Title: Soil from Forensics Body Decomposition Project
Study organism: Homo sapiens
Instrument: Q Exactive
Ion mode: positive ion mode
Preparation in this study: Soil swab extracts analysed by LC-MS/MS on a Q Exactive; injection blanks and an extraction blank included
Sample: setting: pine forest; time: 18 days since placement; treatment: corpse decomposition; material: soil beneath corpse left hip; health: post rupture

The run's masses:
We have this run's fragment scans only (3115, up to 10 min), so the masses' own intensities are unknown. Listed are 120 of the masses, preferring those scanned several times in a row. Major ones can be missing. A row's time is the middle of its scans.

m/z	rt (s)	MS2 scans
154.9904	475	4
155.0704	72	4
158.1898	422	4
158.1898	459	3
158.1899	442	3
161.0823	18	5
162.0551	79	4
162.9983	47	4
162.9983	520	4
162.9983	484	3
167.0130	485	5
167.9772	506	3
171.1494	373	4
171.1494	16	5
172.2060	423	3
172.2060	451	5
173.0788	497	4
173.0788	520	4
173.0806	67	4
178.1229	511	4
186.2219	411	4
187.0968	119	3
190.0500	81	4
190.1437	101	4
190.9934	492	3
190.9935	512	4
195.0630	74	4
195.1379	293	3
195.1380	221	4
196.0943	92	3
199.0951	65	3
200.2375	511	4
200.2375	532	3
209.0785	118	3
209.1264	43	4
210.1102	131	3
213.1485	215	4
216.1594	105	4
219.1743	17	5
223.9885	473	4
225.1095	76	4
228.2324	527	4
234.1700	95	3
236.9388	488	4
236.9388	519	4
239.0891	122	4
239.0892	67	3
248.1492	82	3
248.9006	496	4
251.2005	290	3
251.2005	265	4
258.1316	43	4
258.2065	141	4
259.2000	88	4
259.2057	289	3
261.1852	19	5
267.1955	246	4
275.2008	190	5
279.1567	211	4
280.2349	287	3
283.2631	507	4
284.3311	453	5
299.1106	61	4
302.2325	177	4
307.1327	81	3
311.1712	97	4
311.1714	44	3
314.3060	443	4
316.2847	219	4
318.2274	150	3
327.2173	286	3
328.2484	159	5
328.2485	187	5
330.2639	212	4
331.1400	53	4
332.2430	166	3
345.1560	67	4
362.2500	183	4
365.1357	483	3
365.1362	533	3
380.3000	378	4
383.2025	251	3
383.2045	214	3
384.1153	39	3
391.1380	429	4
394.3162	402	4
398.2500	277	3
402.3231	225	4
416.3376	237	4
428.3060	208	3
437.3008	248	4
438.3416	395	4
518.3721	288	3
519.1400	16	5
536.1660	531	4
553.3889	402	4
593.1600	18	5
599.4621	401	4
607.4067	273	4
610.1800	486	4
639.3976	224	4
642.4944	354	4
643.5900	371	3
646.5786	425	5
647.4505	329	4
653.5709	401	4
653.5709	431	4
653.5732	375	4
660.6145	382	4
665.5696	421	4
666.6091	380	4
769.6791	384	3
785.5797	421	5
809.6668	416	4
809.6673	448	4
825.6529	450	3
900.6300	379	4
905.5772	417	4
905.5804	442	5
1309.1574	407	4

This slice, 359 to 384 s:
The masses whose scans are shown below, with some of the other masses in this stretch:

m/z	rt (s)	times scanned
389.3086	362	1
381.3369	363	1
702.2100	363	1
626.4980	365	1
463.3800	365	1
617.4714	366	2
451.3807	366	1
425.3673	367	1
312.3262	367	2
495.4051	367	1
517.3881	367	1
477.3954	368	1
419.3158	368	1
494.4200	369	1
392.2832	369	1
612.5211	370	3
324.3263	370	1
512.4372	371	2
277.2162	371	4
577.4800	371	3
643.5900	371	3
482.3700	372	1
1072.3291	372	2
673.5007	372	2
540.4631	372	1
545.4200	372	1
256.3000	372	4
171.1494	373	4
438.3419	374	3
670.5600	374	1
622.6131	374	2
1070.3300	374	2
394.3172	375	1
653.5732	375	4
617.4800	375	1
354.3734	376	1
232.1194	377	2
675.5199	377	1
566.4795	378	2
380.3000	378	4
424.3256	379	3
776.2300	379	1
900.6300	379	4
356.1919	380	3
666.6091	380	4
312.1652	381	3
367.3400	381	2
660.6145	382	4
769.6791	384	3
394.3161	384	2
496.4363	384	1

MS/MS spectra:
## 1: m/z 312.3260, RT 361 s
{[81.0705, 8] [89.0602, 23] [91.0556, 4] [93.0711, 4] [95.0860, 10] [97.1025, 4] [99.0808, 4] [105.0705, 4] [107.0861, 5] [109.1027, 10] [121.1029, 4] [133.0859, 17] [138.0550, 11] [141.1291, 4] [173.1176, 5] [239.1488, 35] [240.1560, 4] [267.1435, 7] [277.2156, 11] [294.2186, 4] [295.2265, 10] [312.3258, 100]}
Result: Best ion formula, uncertain: C20H42NO+. This scan alone may not settle the call.

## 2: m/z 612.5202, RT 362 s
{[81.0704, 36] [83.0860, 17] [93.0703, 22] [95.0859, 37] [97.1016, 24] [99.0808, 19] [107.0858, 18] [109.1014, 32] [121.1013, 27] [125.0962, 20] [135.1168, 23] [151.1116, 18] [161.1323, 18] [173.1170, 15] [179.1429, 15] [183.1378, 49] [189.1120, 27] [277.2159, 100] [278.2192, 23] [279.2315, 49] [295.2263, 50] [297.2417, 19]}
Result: C36H70NO6+; most likely C36H66O6 as [M+NH4]+. No structure assigned. This scan alone may not settle the call.
Annotated peaks: 81.0704 C6H9+; 83.0860 C6H11+; 93.0703 C7H9+; 95.0859 C7H11+; 97.1016 C7H13+; 99.0808 C6H11O+; 107.0858 C8H11+; 109.1014 C8H13+; 151.1116 C10H15O+; 161.1323 C12H17+; 173.1170 C9H17O3+; 179.1429 C12H19O+; 183.1378 C11H19O2+; 189.1120 C9H17O4+; 277.2159 C18H29O2+; 279.2315 C18H31O2+; 295.2263 C18H31O3+; 297.2417 C18H33O3+

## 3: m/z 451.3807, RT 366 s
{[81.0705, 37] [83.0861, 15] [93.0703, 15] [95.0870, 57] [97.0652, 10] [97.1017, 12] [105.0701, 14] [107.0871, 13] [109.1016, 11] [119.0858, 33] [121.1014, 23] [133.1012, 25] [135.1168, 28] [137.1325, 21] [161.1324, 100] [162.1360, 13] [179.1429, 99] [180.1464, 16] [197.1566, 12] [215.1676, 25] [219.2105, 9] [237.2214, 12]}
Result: By mass alone: 161.1324 C12H17+, 137.1325 C10H17+, 119.0858 C9H11+, 109.1016 C8H13+, 105.0701 C8H9+, 97.1017 C7H13+, 97.0652 C6H9O+, 93.0703 C7H9+, 83.0861 C6H11+, 81.0705 C6H9+. No confident formula. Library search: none.

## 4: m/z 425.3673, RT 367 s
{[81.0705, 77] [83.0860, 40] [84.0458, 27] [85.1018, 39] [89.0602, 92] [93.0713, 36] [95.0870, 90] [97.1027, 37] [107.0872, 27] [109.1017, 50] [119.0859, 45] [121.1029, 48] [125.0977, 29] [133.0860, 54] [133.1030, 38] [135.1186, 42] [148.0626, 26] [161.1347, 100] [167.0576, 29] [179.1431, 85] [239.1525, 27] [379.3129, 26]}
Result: By mass alone: 119.0859 C9H11+, 109.1017 C8H13+, 89.0602 C4H9O2+, 85.1018 C6H13+, 83.0860 C6H11+, 81.0705 C6H9+. No confident formula. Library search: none.

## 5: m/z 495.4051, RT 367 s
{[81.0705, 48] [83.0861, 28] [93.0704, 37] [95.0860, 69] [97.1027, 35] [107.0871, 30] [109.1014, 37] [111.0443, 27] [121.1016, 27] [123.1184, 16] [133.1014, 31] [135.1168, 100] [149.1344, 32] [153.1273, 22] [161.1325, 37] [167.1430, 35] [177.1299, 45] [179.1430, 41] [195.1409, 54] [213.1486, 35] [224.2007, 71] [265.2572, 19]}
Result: Best ion formula, uncertain: C30H55O5+.
Annotated peaks: 81.0705 C6H9+; 83.0861 C6H11+; 93.0704 C7H9+; 95.0860 C7H11+; 109.1014 C8H13+; 111.0443 C6H7O2+; 153.1273 C10H17O+; 161.1325 C12H17+; 167.1430 C11H19O+; 179.1430 C12H19O+; 213.1486 C12H21O3+

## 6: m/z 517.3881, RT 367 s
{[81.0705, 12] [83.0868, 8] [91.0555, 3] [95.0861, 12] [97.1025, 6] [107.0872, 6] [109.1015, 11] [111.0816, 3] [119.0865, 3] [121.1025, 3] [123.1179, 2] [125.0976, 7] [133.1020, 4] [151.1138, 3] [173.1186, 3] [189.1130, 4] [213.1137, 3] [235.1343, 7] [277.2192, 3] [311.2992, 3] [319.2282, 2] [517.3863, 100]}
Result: By mass alone: 109.1015 C8H13+, 95.0861 C7H11+, 81.0705 C6H9+. No confident formula. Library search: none.

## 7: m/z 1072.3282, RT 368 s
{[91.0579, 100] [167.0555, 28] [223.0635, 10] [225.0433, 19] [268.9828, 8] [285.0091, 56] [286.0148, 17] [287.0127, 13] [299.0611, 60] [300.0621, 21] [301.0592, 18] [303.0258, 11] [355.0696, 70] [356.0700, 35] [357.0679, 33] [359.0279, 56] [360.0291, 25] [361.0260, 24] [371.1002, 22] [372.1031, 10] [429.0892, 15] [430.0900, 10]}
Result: Likely siloxane background ion.

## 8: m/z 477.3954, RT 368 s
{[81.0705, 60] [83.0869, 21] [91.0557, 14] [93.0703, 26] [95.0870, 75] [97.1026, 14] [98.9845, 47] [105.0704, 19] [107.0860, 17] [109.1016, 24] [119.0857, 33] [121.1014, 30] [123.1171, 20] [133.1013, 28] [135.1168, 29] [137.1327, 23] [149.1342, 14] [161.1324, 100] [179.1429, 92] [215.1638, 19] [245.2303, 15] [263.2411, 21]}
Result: Best ion formula, uncertain: C30H53O4+.
Ranked candidates for C30H52O4 [M+H]+: Protopanaxatriol, CC(C)=CCCC(C)(O)C1CCC2(C)C1C(O)CC1C3(C)CCC(O)C(C)(C)C3C(O)CC12C (0.10); Panaxatriol, CC1(C)CCCC(C)(C2CCC3(C)C2C(O)CC2C4(C)CCC(O)C(C)(C)C4C(O)CC23C)O1 (0.06); not listed (0.84)
Annotated peaks: 81.0705 C6H9+; 93.0703 C7H9+; 105.0704 C8H9+; 107.0860 C8H11+; 109.1016 C8H13+; 119.0857 C9H11+; 123.1171 C9H15+; 137.1327 C10H17+; 161.1324 C12H17+; 179.1429 C12H19O+; 215.1638 C12H23O3+

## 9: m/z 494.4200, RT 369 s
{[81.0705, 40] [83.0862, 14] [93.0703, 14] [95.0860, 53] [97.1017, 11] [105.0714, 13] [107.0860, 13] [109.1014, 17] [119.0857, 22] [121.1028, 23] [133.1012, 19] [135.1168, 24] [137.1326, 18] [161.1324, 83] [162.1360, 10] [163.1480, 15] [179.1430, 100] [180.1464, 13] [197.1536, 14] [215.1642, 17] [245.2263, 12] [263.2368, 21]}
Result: C30H56NO4+; most likely C30H52O4 as [M+NH4]+. No structure assigned. Class: Fatty Acyls.
Annotated peaks: 81.0705 C6H9+; 83.0862 C6H11+; 93.0703 C7H9+; 95.0860 C7H11+; 97.1017 C7H13+; 107.0860 C8H11+; 109.1014 C8H13+; 119.0857 C9H11+; 137.1326 C10H17+; 161.1324 C12H17+; 163.1480 C12H19+; 179.1430 C12H19O+; 197.1536 C12H21O2+; 215.1642 C12H23O3+; 245.2263 C18H29+; 263.2368 C18H31O+

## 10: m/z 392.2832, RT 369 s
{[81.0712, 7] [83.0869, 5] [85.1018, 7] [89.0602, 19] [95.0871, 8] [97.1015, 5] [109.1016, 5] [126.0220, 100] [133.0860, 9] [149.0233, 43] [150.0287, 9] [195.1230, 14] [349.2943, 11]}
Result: C20H41NO4S, [M+H]+: Tau-C18:0 or an isomer (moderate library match). CCCCCCCCCCCCCCCCCC(=O)NCCS(=O)(=O)O Chain isomers are possible. Class: Lipids and lipid-like molecules / Fatty Acyls.
Annotated peaks: 85.1018 C6H13+; 97.1015 C7H13+; 109.1016 C8H13+; 126.0220 C2H8NO3S+

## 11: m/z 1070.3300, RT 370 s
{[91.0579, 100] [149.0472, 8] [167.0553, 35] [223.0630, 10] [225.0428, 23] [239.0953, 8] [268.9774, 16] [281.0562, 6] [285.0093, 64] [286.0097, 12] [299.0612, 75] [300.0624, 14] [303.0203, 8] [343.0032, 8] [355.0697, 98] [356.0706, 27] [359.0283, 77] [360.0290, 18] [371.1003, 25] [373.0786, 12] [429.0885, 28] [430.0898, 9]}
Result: Likely siloxane background ion.

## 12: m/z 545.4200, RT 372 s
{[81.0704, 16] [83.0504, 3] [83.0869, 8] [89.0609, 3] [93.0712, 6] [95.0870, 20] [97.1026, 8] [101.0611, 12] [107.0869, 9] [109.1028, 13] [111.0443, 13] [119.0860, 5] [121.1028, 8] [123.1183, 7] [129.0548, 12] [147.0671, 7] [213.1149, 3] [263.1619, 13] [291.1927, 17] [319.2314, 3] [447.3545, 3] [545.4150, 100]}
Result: By mass alone: 147.0671 C7H7N4+, 129.0548 C6H9O3+, 119.0860 C9H11+, 111.0443 C6H7O2+, 81.0704 C6H9+. No confident formula. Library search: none.

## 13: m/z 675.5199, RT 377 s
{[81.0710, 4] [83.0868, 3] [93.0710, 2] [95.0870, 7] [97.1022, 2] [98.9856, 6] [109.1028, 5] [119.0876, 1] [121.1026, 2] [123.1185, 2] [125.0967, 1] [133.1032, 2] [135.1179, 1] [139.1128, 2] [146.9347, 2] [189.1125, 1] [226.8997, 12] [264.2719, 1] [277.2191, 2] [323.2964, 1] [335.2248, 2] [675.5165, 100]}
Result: Best ion formula, uncertain: C39H72NaO7+. Another ion of the same compound would help confirm this.

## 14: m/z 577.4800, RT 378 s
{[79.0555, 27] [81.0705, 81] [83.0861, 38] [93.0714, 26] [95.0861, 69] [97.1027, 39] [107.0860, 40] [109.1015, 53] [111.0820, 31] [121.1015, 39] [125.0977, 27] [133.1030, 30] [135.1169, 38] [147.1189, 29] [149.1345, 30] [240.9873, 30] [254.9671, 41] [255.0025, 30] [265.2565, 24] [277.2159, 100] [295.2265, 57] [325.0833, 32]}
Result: By mass alone: 109.1015 C8H13+, 107.0860 C8H11+, 95.0861 C7H11+, 83.0861 C6H11+, 81.0705 C6H9+. No confident formula. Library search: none.

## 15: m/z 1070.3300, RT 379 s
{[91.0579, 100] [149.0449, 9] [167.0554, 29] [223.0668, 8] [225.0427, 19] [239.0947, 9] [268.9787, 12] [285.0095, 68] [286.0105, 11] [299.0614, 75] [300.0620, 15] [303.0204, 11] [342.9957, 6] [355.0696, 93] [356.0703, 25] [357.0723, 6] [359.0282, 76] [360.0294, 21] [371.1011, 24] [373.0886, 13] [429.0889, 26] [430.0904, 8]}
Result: Likely siloxane background ion.

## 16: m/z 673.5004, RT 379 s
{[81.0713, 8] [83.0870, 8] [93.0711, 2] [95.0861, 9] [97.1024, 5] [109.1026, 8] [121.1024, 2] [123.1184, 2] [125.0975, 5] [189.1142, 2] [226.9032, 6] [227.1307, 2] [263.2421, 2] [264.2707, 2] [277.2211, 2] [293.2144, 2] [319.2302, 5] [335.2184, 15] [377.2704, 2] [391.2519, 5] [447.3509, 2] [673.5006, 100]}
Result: Best ion formula, uncertain: C39H70NaO7+. Another ion of the same compound would help confirm this.

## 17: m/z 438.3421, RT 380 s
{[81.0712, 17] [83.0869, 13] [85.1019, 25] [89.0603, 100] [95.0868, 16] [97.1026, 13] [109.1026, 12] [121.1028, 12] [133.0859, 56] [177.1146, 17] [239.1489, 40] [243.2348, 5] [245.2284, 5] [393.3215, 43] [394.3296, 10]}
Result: Best ion formula, uncertain: C22H48NO7+. This spectrum alone may not be enough to confirm it.
Annotated peaks: 85.1019 C6H13+; 89.0603 C4H9O2+; 177.1146 C11H15NO+•; 239.1489 C10H23O6+; 393.3215 C21H45O6+ (loss of CH3NO)

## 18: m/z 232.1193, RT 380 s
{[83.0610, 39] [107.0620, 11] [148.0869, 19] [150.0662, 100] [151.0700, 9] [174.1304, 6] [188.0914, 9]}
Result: C11H14N5O+; most likely C11H13N5O as [M+H]+. No structure assigned.
Annotated peaks: 83.0610 C4H7N2+; 148.0869 C8H10N3+ (loss of C3H4N2O); 150.0662 C7H8N3O+ (loss of C4H6N2)

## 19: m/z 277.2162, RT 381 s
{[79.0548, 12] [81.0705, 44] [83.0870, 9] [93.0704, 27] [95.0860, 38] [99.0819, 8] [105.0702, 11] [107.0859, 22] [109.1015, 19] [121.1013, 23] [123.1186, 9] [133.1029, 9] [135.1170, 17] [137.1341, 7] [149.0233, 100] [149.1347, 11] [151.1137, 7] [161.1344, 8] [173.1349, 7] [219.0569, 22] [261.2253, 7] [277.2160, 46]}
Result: The ion is C18H29O2+.
Annotated peaks: 79.0548 C6H7+; 81.0705 C6H9+; 93.0704 C7H9+; 95.0860 C7H11+; 105.0702 C8H9+; 107.0859 C8H11+; 109.1015 C8H13+; 277.2160 precursor

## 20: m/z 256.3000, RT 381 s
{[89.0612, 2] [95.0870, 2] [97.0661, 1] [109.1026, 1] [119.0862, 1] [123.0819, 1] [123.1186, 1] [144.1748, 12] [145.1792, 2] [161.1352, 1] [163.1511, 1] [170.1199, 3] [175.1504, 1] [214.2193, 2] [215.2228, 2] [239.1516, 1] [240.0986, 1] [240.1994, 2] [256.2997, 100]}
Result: Best ion formula, uncertain: C17H38N+.

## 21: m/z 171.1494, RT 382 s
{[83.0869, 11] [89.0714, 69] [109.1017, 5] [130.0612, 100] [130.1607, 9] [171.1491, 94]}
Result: C9H19N2O+; most likely C9H18N2O as [M+H]+. No structure assigned.

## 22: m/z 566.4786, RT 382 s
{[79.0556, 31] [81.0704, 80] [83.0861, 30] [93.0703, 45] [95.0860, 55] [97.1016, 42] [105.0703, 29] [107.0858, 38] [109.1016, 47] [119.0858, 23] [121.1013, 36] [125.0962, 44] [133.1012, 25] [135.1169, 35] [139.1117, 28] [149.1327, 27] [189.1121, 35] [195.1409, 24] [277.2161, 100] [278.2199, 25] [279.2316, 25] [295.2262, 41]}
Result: Best ion formula, uncertain: C34H64NO5+.
Annotated peaks: 81.0704 C6H9+; 83.0861 C6H11+; 93.0703 C7H9+; 95.0860 C7H11+; 97.1016 C7H13+; 105.0703 C8H9+; 107.0858 C8H11+; 109.1016 C8H13+; 119.0858 C9H11+; 139.1117 C9H15O+; 149.1327 C11H17+; 189.1121 C9H17O4+; 277.2161 C18H29O2+; 279.2316 C18H31O2+; 295.2262 C18H31O3+

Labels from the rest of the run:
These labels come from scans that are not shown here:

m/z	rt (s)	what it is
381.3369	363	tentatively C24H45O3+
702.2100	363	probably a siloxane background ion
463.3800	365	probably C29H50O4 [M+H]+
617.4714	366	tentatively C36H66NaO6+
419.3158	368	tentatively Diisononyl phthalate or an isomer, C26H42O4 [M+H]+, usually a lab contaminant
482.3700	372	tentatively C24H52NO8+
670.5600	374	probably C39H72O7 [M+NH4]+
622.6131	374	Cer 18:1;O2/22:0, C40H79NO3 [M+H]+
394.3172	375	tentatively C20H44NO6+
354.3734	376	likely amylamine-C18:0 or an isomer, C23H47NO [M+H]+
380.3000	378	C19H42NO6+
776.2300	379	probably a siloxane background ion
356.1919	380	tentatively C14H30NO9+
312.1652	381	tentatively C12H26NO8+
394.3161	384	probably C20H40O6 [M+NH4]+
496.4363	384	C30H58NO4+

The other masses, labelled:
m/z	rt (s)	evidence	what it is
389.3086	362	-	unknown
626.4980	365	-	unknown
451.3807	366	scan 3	unknown
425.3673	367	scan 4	unknown
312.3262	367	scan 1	tentatively C20H42NO+
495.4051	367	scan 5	tentatively C30H55O5+
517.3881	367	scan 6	unknown
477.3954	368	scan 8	tentatively C30H53O4+
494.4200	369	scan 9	probably C30H52O4 [M+NH4]+
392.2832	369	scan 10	tentatively Tau-C18:0 or an isomer, C20H41NO4S [M+H]+
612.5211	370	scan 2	probably C36H66O6 [M+NH4]+
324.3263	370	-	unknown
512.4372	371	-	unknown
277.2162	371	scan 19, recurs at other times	C18H29O2+ (perhaps background, or a peak's tail)
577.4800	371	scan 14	unknown
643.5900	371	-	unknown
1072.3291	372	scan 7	probably a siloxane background ion
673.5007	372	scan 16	tentatively C39H70NaO7+
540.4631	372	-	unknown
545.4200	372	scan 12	unknown
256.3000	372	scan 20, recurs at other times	tentatively C17H38N+ (perhaps background, or a peak's tail)
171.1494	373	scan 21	probably C9H18N2O [M+H]+
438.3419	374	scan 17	tentatively C22H48NO7+
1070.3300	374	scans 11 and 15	probably a siloxane background ion
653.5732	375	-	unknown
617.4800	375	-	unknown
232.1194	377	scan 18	probably C11H13N5O [M+H]+
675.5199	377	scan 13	tentatively C39H72NaO7+
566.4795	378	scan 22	tentatively C34H64NO5+
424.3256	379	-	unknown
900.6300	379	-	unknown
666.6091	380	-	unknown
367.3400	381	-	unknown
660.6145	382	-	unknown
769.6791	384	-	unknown